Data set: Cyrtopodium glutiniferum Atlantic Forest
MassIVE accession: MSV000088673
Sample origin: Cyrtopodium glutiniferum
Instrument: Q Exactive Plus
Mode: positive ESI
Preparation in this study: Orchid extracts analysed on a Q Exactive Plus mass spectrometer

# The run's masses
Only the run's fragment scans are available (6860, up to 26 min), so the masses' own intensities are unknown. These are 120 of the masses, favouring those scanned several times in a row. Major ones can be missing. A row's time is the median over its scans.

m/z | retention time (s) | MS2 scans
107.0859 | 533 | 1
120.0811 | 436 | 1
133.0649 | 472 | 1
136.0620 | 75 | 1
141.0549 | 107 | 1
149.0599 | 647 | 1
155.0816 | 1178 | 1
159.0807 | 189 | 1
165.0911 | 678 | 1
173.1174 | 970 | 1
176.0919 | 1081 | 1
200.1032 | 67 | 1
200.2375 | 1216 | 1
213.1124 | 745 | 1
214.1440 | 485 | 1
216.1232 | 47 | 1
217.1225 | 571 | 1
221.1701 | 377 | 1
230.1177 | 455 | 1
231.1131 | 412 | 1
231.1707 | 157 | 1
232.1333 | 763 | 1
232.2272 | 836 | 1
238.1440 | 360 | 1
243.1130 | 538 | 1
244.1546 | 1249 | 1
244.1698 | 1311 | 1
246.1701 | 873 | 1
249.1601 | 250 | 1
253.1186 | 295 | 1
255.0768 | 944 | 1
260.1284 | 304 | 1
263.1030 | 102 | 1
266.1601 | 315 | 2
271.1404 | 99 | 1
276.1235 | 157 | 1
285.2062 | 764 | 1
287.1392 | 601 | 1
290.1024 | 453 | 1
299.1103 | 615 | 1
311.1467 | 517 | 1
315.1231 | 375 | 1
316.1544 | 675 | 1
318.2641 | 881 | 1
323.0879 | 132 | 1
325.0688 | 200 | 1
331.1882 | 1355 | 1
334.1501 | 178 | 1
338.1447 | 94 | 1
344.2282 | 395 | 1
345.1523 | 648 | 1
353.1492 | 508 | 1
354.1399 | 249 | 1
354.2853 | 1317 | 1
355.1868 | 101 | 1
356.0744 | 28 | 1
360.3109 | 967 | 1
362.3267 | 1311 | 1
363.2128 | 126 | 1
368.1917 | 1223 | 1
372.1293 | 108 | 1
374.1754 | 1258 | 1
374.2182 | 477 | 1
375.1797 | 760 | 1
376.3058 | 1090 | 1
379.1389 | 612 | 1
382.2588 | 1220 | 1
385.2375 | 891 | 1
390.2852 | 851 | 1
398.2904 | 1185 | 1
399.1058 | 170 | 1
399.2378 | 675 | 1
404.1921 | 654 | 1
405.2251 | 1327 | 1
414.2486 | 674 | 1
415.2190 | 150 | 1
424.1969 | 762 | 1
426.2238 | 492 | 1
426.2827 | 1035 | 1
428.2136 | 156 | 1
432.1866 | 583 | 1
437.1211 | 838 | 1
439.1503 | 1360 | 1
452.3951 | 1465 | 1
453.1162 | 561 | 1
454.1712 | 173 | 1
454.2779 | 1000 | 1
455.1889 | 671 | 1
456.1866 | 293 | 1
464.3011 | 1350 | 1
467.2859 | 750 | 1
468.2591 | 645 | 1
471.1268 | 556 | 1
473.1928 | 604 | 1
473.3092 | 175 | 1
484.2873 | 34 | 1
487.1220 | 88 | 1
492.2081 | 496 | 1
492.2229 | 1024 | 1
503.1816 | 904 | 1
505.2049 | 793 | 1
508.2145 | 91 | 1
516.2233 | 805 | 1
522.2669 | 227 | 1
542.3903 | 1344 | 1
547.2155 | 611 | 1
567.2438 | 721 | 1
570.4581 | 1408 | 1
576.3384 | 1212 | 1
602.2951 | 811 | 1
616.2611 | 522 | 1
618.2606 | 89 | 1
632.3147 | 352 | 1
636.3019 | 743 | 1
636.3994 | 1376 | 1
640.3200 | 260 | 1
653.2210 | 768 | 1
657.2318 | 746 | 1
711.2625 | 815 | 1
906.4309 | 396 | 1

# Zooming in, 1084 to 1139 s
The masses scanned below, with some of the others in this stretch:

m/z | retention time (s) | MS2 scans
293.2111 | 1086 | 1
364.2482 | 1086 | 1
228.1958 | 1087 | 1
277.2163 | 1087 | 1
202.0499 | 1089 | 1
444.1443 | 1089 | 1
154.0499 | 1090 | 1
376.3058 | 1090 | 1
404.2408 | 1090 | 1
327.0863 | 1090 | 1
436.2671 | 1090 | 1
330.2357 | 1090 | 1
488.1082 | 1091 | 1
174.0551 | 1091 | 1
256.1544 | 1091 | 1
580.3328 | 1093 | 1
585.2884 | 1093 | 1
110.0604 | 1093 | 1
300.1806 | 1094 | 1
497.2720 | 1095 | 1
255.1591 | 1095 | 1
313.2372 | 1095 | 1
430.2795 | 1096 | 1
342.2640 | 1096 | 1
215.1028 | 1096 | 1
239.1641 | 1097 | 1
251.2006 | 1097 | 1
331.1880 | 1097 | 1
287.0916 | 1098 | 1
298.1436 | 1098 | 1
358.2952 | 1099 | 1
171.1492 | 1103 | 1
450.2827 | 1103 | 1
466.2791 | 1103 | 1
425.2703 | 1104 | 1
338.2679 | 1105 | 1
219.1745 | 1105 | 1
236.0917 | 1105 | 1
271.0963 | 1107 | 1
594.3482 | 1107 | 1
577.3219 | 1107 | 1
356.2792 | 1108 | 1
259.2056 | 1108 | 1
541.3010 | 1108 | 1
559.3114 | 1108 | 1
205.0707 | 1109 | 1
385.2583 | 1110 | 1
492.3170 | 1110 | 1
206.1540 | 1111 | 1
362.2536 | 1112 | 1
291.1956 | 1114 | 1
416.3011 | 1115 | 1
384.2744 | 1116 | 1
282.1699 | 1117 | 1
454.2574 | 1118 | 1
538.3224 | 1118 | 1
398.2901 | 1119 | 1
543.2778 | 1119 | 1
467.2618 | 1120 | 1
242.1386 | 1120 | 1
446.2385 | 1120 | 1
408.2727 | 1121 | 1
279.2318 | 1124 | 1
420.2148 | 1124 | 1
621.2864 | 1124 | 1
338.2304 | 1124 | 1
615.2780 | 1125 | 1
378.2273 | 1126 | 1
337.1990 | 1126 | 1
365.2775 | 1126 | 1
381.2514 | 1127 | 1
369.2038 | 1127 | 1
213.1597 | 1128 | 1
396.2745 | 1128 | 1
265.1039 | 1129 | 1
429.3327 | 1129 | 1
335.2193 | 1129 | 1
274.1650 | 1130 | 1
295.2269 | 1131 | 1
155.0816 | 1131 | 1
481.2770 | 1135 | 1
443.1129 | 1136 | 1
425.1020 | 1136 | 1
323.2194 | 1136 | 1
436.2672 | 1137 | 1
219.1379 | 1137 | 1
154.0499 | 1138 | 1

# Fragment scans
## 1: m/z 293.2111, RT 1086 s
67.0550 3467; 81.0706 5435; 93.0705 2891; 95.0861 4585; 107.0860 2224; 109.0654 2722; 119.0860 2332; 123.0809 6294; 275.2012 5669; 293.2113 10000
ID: The ion is C18H29O3+. Likely class: Fatty Acyls.
Peaks: 67.0550 C5H7+; 81.0706 C6H9+; 93.0705 C7H9+; 95.0861 C7H11+; 107.0860 C8H11+; 109.0654 C7H9O+; 119.0860 C9H11+; 123.0809 C8H11O+; 275.2012 C18H27O2+; 293.2113 C18H29O3+ (precursor)

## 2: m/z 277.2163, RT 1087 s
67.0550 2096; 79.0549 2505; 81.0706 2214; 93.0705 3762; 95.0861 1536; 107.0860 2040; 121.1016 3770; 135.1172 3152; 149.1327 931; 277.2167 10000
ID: The ion is C18H29O2+.
Peaks: 67.0550 C5H7+; 79.0549 C6H7+; 81.0706 C6H9+; 93.0705 C7H9+; 95.0861 C7H11+; 107.0860 C8H11+; 121.1016 C9H13+; 135.1172 C10H15+; 149.1327 C11H17+; 277.2167 C18H29O2+ (precursor)

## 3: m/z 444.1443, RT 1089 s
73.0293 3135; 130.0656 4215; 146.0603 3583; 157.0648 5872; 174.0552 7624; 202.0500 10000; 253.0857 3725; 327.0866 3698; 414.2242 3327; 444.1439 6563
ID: Likely formula C26H21NO6 ([M+H]+, ion C26H22NO6+).
Peaks: 73.0293 C3H5O2+; 130.0656 C9H8N+; 146.0603 C9H8NO+; 157.0648 C11H9O+; 174.0552 C10H8NO2+; 202.0500 C11H8NO3+; 444.1439 C26H22NO6+ (precursor)

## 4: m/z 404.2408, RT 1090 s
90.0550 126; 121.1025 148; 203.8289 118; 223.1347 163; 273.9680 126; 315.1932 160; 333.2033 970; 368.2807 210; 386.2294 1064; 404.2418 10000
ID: Ion formula probably C21H35NNaO5+. Another ion of the same compound would help confirm this.

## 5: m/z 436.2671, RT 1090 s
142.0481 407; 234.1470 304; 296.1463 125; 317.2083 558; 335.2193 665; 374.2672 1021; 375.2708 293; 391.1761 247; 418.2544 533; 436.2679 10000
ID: The ion is C22H39NNaO6+. A better scan would help confirm this.

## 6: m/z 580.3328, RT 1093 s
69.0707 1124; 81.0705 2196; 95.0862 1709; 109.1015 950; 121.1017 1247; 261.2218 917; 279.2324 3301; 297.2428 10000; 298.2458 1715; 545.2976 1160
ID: Likely formula C27H46O12 ([M+NH4]+, ion C27H50NO12+).
Peaks: 69.0707 C5H9+; 81.0705 C6H9+; 95.0862 C7H11+; 109.1015 C8H13+; 121.1017 C9H13+; 261.2218 C18H29O+; 279.2324 C18H31O2+; 297.2428 C18H33O3+; 545.2976 C27H45O11+

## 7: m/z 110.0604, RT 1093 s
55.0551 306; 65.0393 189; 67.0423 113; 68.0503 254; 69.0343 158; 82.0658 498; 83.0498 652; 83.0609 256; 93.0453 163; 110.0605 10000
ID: The ion is C6H8NO+.
Peaks: 55.0551 C4H7+; 65.0393 C5H5+; 68.0503 C4H6N+; 69.0343 C4H5O+; 82.0658 C5H8N+; 83.0498 C5H7O+; 110.0605 C6H8NO+ (precursor)

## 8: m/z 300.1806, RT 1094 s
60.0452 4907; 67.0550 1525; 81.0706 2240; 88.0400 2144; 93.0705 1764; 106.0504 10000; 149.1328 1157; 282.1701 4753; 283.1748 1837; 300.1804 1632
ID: The ion is C15H26NO5+.
Peaks: 60.0452 C2H6NO+; 67.0550 C5H7+; 81.0706 C6H9+; 88.0400 C3H6NO2+; 93.0705 C7H9+; 106.0504 C3H8NO3+; 149.1328 C11H17+; 300.1804 C15H26NO5+ (precursor)

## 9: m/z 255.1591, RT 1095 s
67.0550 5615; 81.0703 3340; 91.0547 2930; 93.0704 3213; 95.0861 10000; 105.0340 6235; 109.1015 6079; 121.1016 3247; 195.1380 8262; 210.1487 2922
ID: Likely formula C14H22O4 ([M+H]+, ion C14H23O4+).
Peaks: 67.0550 C5H7+; 81.0703 C6H9+; 91.0547 C7H7+; 93.0704 C7H9+; 95.0861 C7H11+; 105.0340 C7H5O+; 109.1015 C8H13+; 121.1016 C9H13+; 195.1380 C12H19O2+

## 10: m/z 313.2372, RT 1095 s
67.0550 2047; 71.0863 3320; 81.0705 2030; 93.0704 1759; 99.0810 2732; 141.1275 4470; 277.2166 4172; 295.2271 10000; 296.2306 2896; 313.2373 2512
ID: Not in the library, but it fragments like FA 18:2;O offset by +15.9949 = +O. Formula C18H32O4, [M+H]+. The link is tentative.
Peaks: 67.0550 C5H7+; 71.0863 C5H11+; 81.0705 C6H9+; 93.0704 C7H9+; 99.0810 C6H11O+; 277.2166 C18H29O2+; 295.2271 C18H31O3+; 313.2373 C18H33O4+ (precursor)

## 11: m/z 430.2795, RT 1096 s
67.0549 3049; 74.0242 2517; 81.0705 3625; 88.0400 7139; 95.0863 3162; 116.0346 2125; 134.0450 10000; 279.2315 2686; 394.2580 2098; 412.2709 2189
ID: Likely formula C22H39NO7 ([M+H]+, ion C22H40NO7+). Likely class: Carboxylic acids and derivatives.
Peaks: 67.0549 C5H7+; 74.0242 C2H4NO2+; 81.0705 C6H9+; 88.0400 C3H6NO2+; 95.0863 C7H11+; 116.0346 C4H6NO3+; 134.0450 C4H8NO4+; 412.2709 C22H38NO6+

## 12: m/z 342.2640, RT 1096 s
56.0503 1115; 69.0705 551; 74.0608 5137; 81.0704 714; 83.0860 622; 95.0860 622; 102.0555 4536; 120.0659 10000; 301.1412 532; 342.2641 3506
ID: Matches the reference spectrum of FA 15:1 amide of threonine: C19H35NO4, ion [M+H]+.
Peaks: 56.0503 C3H6N+; 69.0705 C5H9+; 74.0608 C3H8NO+; 81.0704 C6H9+; 83.0860 C6H11+; 95.0860 C7H11+; 102.0555 C4H8NO2+; 120.0659 C4H10NO3+; 342.2641 C19H36NO4+ (precursor)

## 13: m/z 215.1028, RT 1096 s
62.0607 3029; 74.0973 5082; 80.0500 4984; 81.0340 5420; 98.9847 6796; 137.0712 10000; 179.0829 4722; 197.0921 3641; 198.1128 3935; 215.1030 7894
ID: Likely formula C9H14N2O4 ([M+H]+, ion C9H15N2O4+). Likely class: Diazines.
Peaks: 62.0607 C2H8NO+; 74.0973 C4H12N+; 80.0500 C5H6N+; 81.0340 C5H5O+; 137.0712 C7H9N2O+; 179.0829 C9H11N2O2+; 197.0921 C9H13N2O3+; 215.1030 C9H15N2O4+ (precursor)
Chance of each structure for C9H14N2O4 [M+H]+: 1-(5-methylpyrazin-2-yl)butane-1,2,3,4-tetrol, Cc1cnc(C(O)C(O)C(O)CO)cn1, p=0.07; 1-(6-methylpyrazin-2-yl)butane-1,2,3,4-tetrol, Cc1cncc(C(O)C(O)C(O)CO)n1, p=0.07; something else, p=0.86

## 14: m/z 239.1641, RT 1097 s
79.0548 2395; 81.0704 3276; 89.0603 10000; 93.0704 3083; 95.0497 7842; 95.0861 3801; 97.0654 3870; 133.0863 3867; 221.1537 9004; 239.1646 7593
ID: The ion is C14H23O3+.
Peaks: 79.0548 C6H7+; 81.0704 C6H9+; 93.0704 C7H9+; 95.0497 C6H7O+; 95.0861 C7H11+; 97.0654 C6H9O+; 221.1537 C14H21O2+; 239.1646 C14H23O3+ (precursor)

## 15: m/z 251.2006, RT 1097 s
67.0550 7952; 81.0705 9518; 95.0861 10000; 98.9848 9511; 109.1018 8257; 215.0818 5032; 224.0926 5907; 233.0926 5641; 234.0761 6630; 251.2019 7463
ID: The ion is C16H27O2+.
Peaks: 67.0550 C5H7+; 81.0705 C6H9+; 95.0861 C7H11+; 109.1018 C8H13+; 251.2019 C16H27O2+ (precursor)

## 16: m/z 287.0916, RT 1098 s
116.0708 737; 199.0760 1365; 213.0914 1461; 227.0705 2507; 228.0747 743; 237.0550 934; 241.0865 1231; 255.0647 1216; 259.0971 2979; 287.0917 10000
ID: The ion is C16H15O5+.
Peaks: 199.0760 C13H11O2+; 213.0914 C14H13O2+; 227.0705 C14H11O3+; 237.0550 C15H9O3+; 241.0865 C15H13O3+; 259.0971 C15H15O4+; 287.0917 C16H15O5+ (precursor)

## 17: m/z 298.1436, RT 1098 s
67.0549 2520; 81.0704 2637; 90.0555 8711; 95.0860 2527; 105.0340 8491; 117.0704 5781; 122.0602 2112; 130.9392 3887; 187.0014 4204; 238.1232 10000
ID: Likely formula C18H19NO3 ([M+H]+, ion C18H20NO3+). Likely class: Benzene and substituted derivatives.
Peaks: 67.0549 C5H7+; 81.0704 C6H9+; 90.0555 C3H8NO2+; 95.0860 C7H11+; 105.0340 C7H5O+; 117.0704 C9H9+; 122.0602 C7H8NO+; 238.1232 C16H16NO+
Chance of each structure for C18H19NO3 [M+H]+: [(2S)-2-benzamido-3-phenylpropyl] acetate, CC(=O)OCC(Cc1ccccc1)NC(=O)c1ccccc1 (in silico), p=0.22; something else, p=0.78

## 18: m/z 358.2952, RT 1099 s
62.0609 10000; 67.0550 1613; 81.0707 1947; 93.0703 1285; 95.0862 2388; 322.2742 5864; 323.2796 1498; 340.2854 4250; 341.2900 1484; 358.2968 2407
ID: The ion is C20H40NO4+. Likely class: Organonitrogen compounds.
Peaks: 62.0609 C2H8NO+; 67.0550 C5H7+; 81.0707 C6H9+; 93.0703 C7H9+; 95.0862 C7H11+; 340.2854 C20H38NO3+; 358.2968 C20H40NO4+ (precursor)

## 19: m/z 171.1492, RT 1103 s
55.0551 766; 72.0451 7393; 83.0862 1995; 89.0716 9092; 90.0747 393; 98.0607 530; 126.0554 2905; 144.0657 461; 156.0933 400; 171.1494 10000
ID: Likely formula C9H18N2O ([M+H]+, ion C9H19N2O+).
Peaks: 55.0551 C4H7+; 72.0451 C3H6NO+; 83.0862 C6H11+; 89.0716 C3H9N2O+; 98.0607 C5H8NO+; 171.1494 C9H19N2O+ (precursor)
Chance of each structure for C9H18N2O [M+H]+: 3-Cyclohexyl-1,1-dimethylurea, CN(C)C(=O)NC1CCCCC1, p=0.20; something else, p=0.80

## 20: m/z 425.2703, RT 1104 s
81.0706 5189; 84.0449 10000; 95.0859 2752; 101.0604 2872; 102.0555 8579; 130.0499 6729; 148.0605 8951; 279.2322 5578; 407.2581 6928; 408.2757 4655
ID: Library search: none. Formula: undetermined. Low-mass fragments fit 130.0499 C5H8NO3+, 102.0555 C4H8NO2+, 101.0604 C5H9O2+, 95.0859 C7H11+, 84.0449 C4H6NO+, 81.0706 C6H9+. Commonly read as 84.0449 (glutamate or glutamine fragment), though other structures fit.

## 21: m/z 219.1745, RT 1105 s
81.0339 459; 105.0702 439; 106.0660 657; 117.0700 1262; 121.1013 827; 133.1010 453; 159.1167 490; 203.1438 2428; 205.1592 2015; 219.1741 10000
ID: The ion is C15H23O+.
Peaks: 81.0339 C5H5O+; 105.0702 C8H9+; 117.0700 C9H9+; 121.1013 C9H13+; 133.1010 C10H13+; 159.1167 C12H15+; 203.1438 C14H19O+; 205.1592 C14H21O+; 219.1741 C15H23O+ (precursor)
Chance of each structure for C15H24O2 [M+H-H2O]+: 3,5-Di-tert-butyl-4-hydroxybenzyl alcohol, CC(C)(C)c1cc(CO)cc(C(C)(C)C)c1O, p=0.07; 2,6-di-tert-butyl-4-methoxyphenol, COc1cc(C(C)(C)C)c(O)c(C(C)(C)C)c1, p=0.04; something else, p=0.89

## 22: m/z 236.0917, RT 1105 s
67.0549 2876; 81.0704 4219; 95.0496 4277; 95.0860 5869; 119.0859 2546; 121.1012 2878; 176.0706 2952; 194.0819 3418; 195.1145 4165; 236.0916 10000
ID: The ion is C12H14NO4+.
Peaks: 67.0549 C5H7+; 81.0704 C6H9+; 95.0496 C6H7O+; 95.0860 C7H11+; 119.0859 C9H11+; 121.1012 C9H13+; 176.0706 C10H10NO2+; 194.0819 C10H12NO3+; 236.0916 C12H14NO4+ (precursor)

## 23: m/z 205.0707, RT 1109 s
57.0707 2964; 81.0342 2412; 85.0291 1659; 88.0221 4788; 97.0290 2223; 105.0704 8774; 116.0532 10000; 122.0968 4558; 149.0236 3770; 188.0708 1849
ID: The ion is C8H13O6+.

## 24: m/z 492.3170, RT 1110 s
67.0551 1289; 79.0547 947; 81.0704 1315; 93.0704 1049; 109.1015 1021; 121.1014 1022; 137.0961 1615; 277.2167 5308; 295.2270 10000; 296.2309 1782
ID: Likely formula C24H42O9 ([M+NH4]+, ion C24H46NO9+).

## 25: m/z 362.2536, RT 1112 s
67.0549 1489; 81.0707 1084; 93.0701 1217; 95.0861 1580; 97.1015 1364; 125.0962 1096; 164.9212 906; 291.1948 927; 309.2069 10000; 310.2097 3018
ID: Likely formula C18H32O6 ([M+NH4]+, ion C18H36NO6+).
Peaks: 67.0549 C5H7+; 81.0707 C6H9+; 93.0701 C7H9+; 95.0861 C7H11+; 97.1015 C7H13+; 125.0962 C8H13O+; 309.2069 C18H29O4+

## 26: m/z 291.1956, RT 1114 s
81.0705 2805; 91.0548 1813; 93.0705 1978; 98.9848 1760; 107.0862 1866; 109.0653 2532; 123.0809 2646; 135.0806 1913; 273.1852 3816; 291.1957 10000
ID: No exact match. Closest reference: FA 18:3;O2 ([M+H-H2O]+ 293.2111), shifted by -2.0157 (-H2). That gives C18H27O3+. The link is tentative.
Peaks: 81.0705 C6H9+; 91.0548 C7H7+; 93.0705 C7H9+; 107.0862 C8H11+; 109.0653 C7H9O+; 123.0809 C8H11O+; 135.0806 C9H11O+; 273.1852 C18H25O2+; 291.1957 C18H27O3+ (precursor)

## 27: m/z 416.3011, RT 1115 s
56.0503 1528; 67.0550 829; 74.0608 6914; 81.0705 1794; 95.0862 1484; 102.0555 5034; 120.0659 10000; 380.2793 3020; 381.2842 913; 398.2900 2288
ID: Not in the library, but it fragments like 3-hydroxyhexadecanoyl homoserine (CCCCCCCCCCCCCC(O)CC(=O)NC(CCO)C(=O)O) offset by +42.0106 = +C2H2O. That gives C22H41NO6 ([M+H]+). The scaffold is a hypothesis.
Peaks: 56.0503 C3H6N+; 67.0550 C5H7+; 74.0608 C3H8NO+; 81.0705 C6H9+; 95.0862 C7H11+; 102.0555 C4H8NO2+; 120.0659 C4H10NO3+

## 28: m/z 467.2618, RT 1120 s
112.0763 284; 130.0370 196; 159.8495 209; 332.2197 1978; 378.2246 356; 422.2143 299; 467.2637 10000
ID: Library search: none. Formula: undetermined. Low-mass fragments fit 112.0763 C6H10NO+.

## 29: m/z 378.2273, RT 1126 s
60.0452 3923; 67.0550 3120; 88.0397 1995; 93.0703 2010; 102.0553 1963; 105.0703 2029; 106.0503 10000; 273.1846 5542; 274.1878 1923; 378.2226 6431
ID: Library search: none. Formula: undetermined. Low-mass fragments fit 106.0503 C3H8NO3+, 105.0703 C8H9+, 102.0553 C4H8NO2+, 93.0703 C7H9+, 88.0397 C3H6NO2+.

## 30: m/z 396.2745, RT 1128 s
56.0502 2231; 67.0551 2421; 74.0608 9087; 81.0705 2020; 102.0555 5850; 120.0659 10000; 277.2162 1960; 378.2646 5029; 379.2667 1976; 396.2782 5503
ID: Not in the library, but it fragments like FA 18:3 amide of threonine offset by +15.9949 = +O. Ion C22H38NO5+, neutral C22H37NO5. Treat the relationship as a lead only.
Peaks: 56.0502 C3H6N+; 67.0551 C5H7+; 74.0608 C3H8NO+; 81.0705 C6H9+; 102.0555 C4H8NO2+; 120.0659 C4H10NO3+; 378.2646 C22H36NO4+; 396.2782 C22H38NO5+ (precursor)

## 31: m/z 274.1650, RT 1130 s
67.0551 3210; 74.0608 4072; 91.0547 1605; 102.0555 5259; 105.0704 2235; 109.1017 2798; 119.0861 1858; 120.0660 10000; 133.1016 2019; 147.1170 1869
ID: Likely formula C13H23NO5 ([M+H]+, ion C13H24NO5+). Likely class: Carboxylic acids and derivatives.
Peaks: 67.0551 C5H7+; 74.0608 C3H8NO+; 91.0547 C7H7+; 102.0555 C4H8NO2+; 105.0704 C8H9+; 109.1017 C8H13+; 119.0861 C9H11+; 120.0660 C4H10NO3+; 133.1016 C10H13+; 147.1170 C11H15+

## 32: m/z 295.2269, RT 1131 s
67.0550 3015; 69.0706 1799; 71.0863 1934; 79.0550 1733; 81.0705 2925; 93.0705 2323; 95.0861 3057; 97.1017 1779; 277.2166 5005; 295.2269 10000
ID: The ion is C18H31O3+.
Peaks: 67.0550 C5H7+; 69.0706 C5H9+; 71.0863 C5H11+; 79.0550 C6H7+; 81.0705 C6H9+; 93.0705 C7H9+; 95.0861 C7H11+; 97.1017 C7H13+; 277.2166 C18H29O2+; 295.2269 C18H31O3+ (precursor)

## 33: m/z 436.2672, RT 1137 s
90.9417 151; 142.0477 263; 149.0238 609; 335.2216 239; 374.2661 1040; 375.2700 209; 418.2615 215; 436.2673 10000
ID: Likely formula C22H39NO6 ([M+Na]+, ion C22H39NNaO6+).

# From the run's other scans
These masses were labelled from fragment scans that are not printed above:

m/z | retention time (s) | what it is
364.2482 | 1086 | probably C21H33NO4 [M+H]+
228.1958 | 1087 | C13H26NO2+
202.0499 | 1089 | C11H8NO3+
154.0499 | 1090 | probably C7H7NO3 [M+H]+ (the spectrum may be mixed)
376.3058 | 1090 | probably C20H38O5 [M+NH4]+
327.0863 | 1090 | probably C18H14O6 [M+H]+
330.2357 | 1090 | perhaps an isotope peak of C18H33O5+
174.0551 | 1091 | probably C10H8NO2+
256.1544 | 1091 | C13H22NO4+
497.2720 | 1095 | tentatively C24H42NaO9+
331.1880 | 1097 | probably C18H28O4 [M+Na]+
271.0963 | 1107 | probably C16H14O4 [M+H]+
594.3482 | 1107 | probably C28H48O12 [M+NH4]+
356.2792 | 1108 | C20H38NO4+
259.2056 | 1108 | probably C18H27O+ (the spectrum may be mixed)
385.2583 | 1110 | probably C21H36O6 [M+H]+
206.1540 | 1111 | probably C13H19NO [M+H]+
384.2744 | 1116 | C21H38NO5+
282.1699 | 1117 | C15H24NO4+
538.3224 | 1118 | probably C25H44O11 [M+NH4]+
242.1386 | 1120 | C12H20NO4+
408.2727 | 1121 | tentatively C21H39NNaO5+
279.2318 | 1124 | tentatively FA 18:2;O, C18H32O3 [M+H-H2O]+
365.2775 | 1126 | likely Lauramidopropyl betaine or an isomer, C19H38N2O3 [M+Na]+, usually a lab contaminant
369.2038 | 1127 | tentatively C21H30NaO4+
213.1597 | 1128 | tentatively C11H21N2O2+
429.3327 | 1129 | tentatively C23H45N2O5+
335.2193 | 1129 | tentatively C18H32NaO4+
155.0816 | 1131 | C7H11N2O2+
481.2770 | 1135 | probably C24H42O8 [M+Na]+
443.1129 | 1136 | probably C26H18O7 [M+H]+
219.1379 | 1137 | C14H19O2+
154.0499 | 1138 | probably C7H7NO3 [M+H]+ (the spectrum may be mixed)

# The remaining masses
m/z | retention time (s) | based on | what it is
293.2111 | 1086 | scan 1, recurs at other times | C18H29O3+ (perhaps background, or a peak's tail)
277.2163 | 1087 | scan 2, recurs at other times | C18H29O2+ (perhaps background, or a peak's tail)
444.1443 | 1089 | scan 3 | probably C26H21NO6 [M+H]+
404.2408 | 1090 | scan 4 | tentatively C21H35NNaO5+
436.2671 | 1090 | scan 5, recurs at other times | probably C22H39NNaO6+ (perhaps background, or a peak's tail)
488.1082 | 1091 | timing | probably [M+2Na-H]+ of the molecule that gives 444.1443 (C26H21NO6)
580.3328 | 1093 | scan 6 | probably C27H46O12 [M+NH4]+
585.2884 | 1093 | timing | probably [M+Na]+ of the molecule that gives 580.3328 (C27H46O12)
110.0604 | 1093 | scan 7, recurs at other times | C6H8NO+ (perhaps background, or a peak's tail)
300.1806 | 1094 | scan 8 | C15H26NO5+
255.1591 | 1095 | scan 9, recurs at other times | probably C14H22O4 [M+H]+ (perhaps background, or a peak's tail)
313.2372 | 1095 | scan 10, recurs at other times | probably C18H32O4 [M+H]+ (perhaps background, or a peak's tail)
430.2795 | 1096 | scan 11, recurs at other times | probably C22H39NO7 [M+H]+ (perhaps background, or a peak's tail)
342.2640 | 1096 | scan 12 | putatively FA 15:1 amide of threonine, C19H35NO4 [M+H]+
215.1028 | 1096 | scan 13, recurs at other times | probably C9H14N2O4 [M+H]+ (perhaps background, or a peak's tail)
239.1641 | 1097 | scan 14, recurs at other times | C14H23O3+ (perhaps background, or a peak's tail)
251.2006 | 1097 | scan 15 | C16H27O2+
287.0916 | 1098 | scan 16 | C16H15O5+
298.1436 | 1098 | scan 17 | probably C18H19NO3 [M+H]+
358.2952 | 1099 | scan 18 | C20H40NO4+
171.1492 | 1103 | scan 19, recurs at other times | probably C9H18N2O [M+H]+ (perhaps background, or a peak's tail)
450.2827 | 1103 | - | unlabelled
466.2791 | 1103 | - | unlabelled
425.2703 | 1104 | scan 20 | unlabelled
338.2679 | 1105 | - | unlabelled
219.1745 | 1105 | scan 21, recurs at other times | C15H23O+ (perhaps background, or a peak's tail)
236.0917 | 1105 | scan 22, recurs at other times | C12H14NO4+ (perhaps background, or a peak's tail)
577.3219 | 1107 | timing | probably [M+H]+ of the molecule that gives 594.3482 (C28H48O12)
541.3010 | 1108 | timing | probably [M+H-2H2O]+ of the molecule that gives 594.3482 (C28H48O12)
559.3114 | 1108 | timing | probably [M+H-H2O]+ of the molecule that gives 594.3482 (C28H48O12)
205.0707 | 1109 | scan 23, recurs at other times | probably C8H13O6+ (perhaps background, or a peak's tail)
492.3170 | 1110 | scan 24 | probably C24H42O9 [M+NH4]+
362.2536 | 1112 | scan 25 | probably C18H32O6 [M+NH4]+
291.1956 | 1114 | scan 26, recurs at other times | C18H27O3+ (perhaps background, or a peak's tail)
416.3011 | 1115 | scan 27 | probably C22H41NO6 [M+H]+
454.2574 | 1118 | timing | probably [M+K]+ of the molecule that gives 416.3011 (C22H41NO6)
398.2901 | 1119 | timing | probably [M+H-H2O]+ of the molecule that gives 416.3011 (C22H41NO6)
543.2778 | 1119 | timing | probably [M+Na]+ of the molecule that gives 538.3224 (C25H44O11)
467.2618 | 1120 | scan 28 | unlabelled
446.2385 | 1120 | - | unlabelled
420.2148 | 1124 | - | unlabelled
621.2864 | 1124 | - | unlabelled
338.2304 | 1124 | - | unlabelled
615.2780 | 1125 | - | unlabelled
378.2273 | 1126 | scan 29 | unlabelled
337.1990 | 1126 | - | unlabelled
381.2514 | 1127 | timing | probably [M+K]+ of the molecule that gives 365.2775 (likely Lauramidopropyl betaine or an isomer), usually a lab contaminant
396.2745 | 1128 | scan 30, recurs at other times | C22H38NO5+ (perhaps background, or a peak's tail)
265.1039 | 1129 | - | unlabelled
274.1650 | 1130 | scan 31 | probably C13H23NO5 [M+H]+
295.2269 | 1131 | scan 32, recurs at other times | C18H31O3+ (perhaps background, or a peak's tail)
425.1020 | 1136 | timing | probably [M+H-H2O]+ of the molecule that gives 443.1129 (C26H18O7)
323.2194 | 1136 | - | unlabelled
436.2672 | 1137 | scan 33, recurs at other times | probably C22H39NO6 [M+Na]+ (perhaps background, or a peak's tail)

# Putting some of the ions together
- At 1089 s, 2 masses probably come from one molecule, C26H21NO6: 444.1443 [M+H]+ and 488.1082 [M+2Na-H]+.
- At 1093 s, 2 masses probably come from one molecule, C27H46O12: 580.3328 [M+NH4]+ and 585.2884 [M+Na]+.
- At 1107 s, 4 masses probably come from one molecule, C28H48O12: 594.3482 [M+NH4]+, 577.3219 [M+H]+, 559.3114 [M+H-H2O]+ and 541.3010 [M+H-2H2O]+.
- At 1115 s, 3 masses probably come from one molecule, C22H41NO6: 416.3011 [M+H]+, 454.2574 [M+K]+ and 398.2901 [M+H-H2O]+.
- At 1118 s, 2 masses probably come from one molecule, C25H44O11: 538.3224 [M+NH4]+ and 543.2778 [M+Na]+.
- At 1126 s, 2 masses probably come from one molecule, likely Lauramidopropyl betaine or an isomer (C19H38N2O3), usually a lab contaminant: 365.2775 [M+Na]+ and 381.2514 [M+K]+.
- At 1136 s, 2 masses probably come from one molecule, C26H18O7: 443.1129 [M+H]+ and 425.1020 [M+H-H2O]+.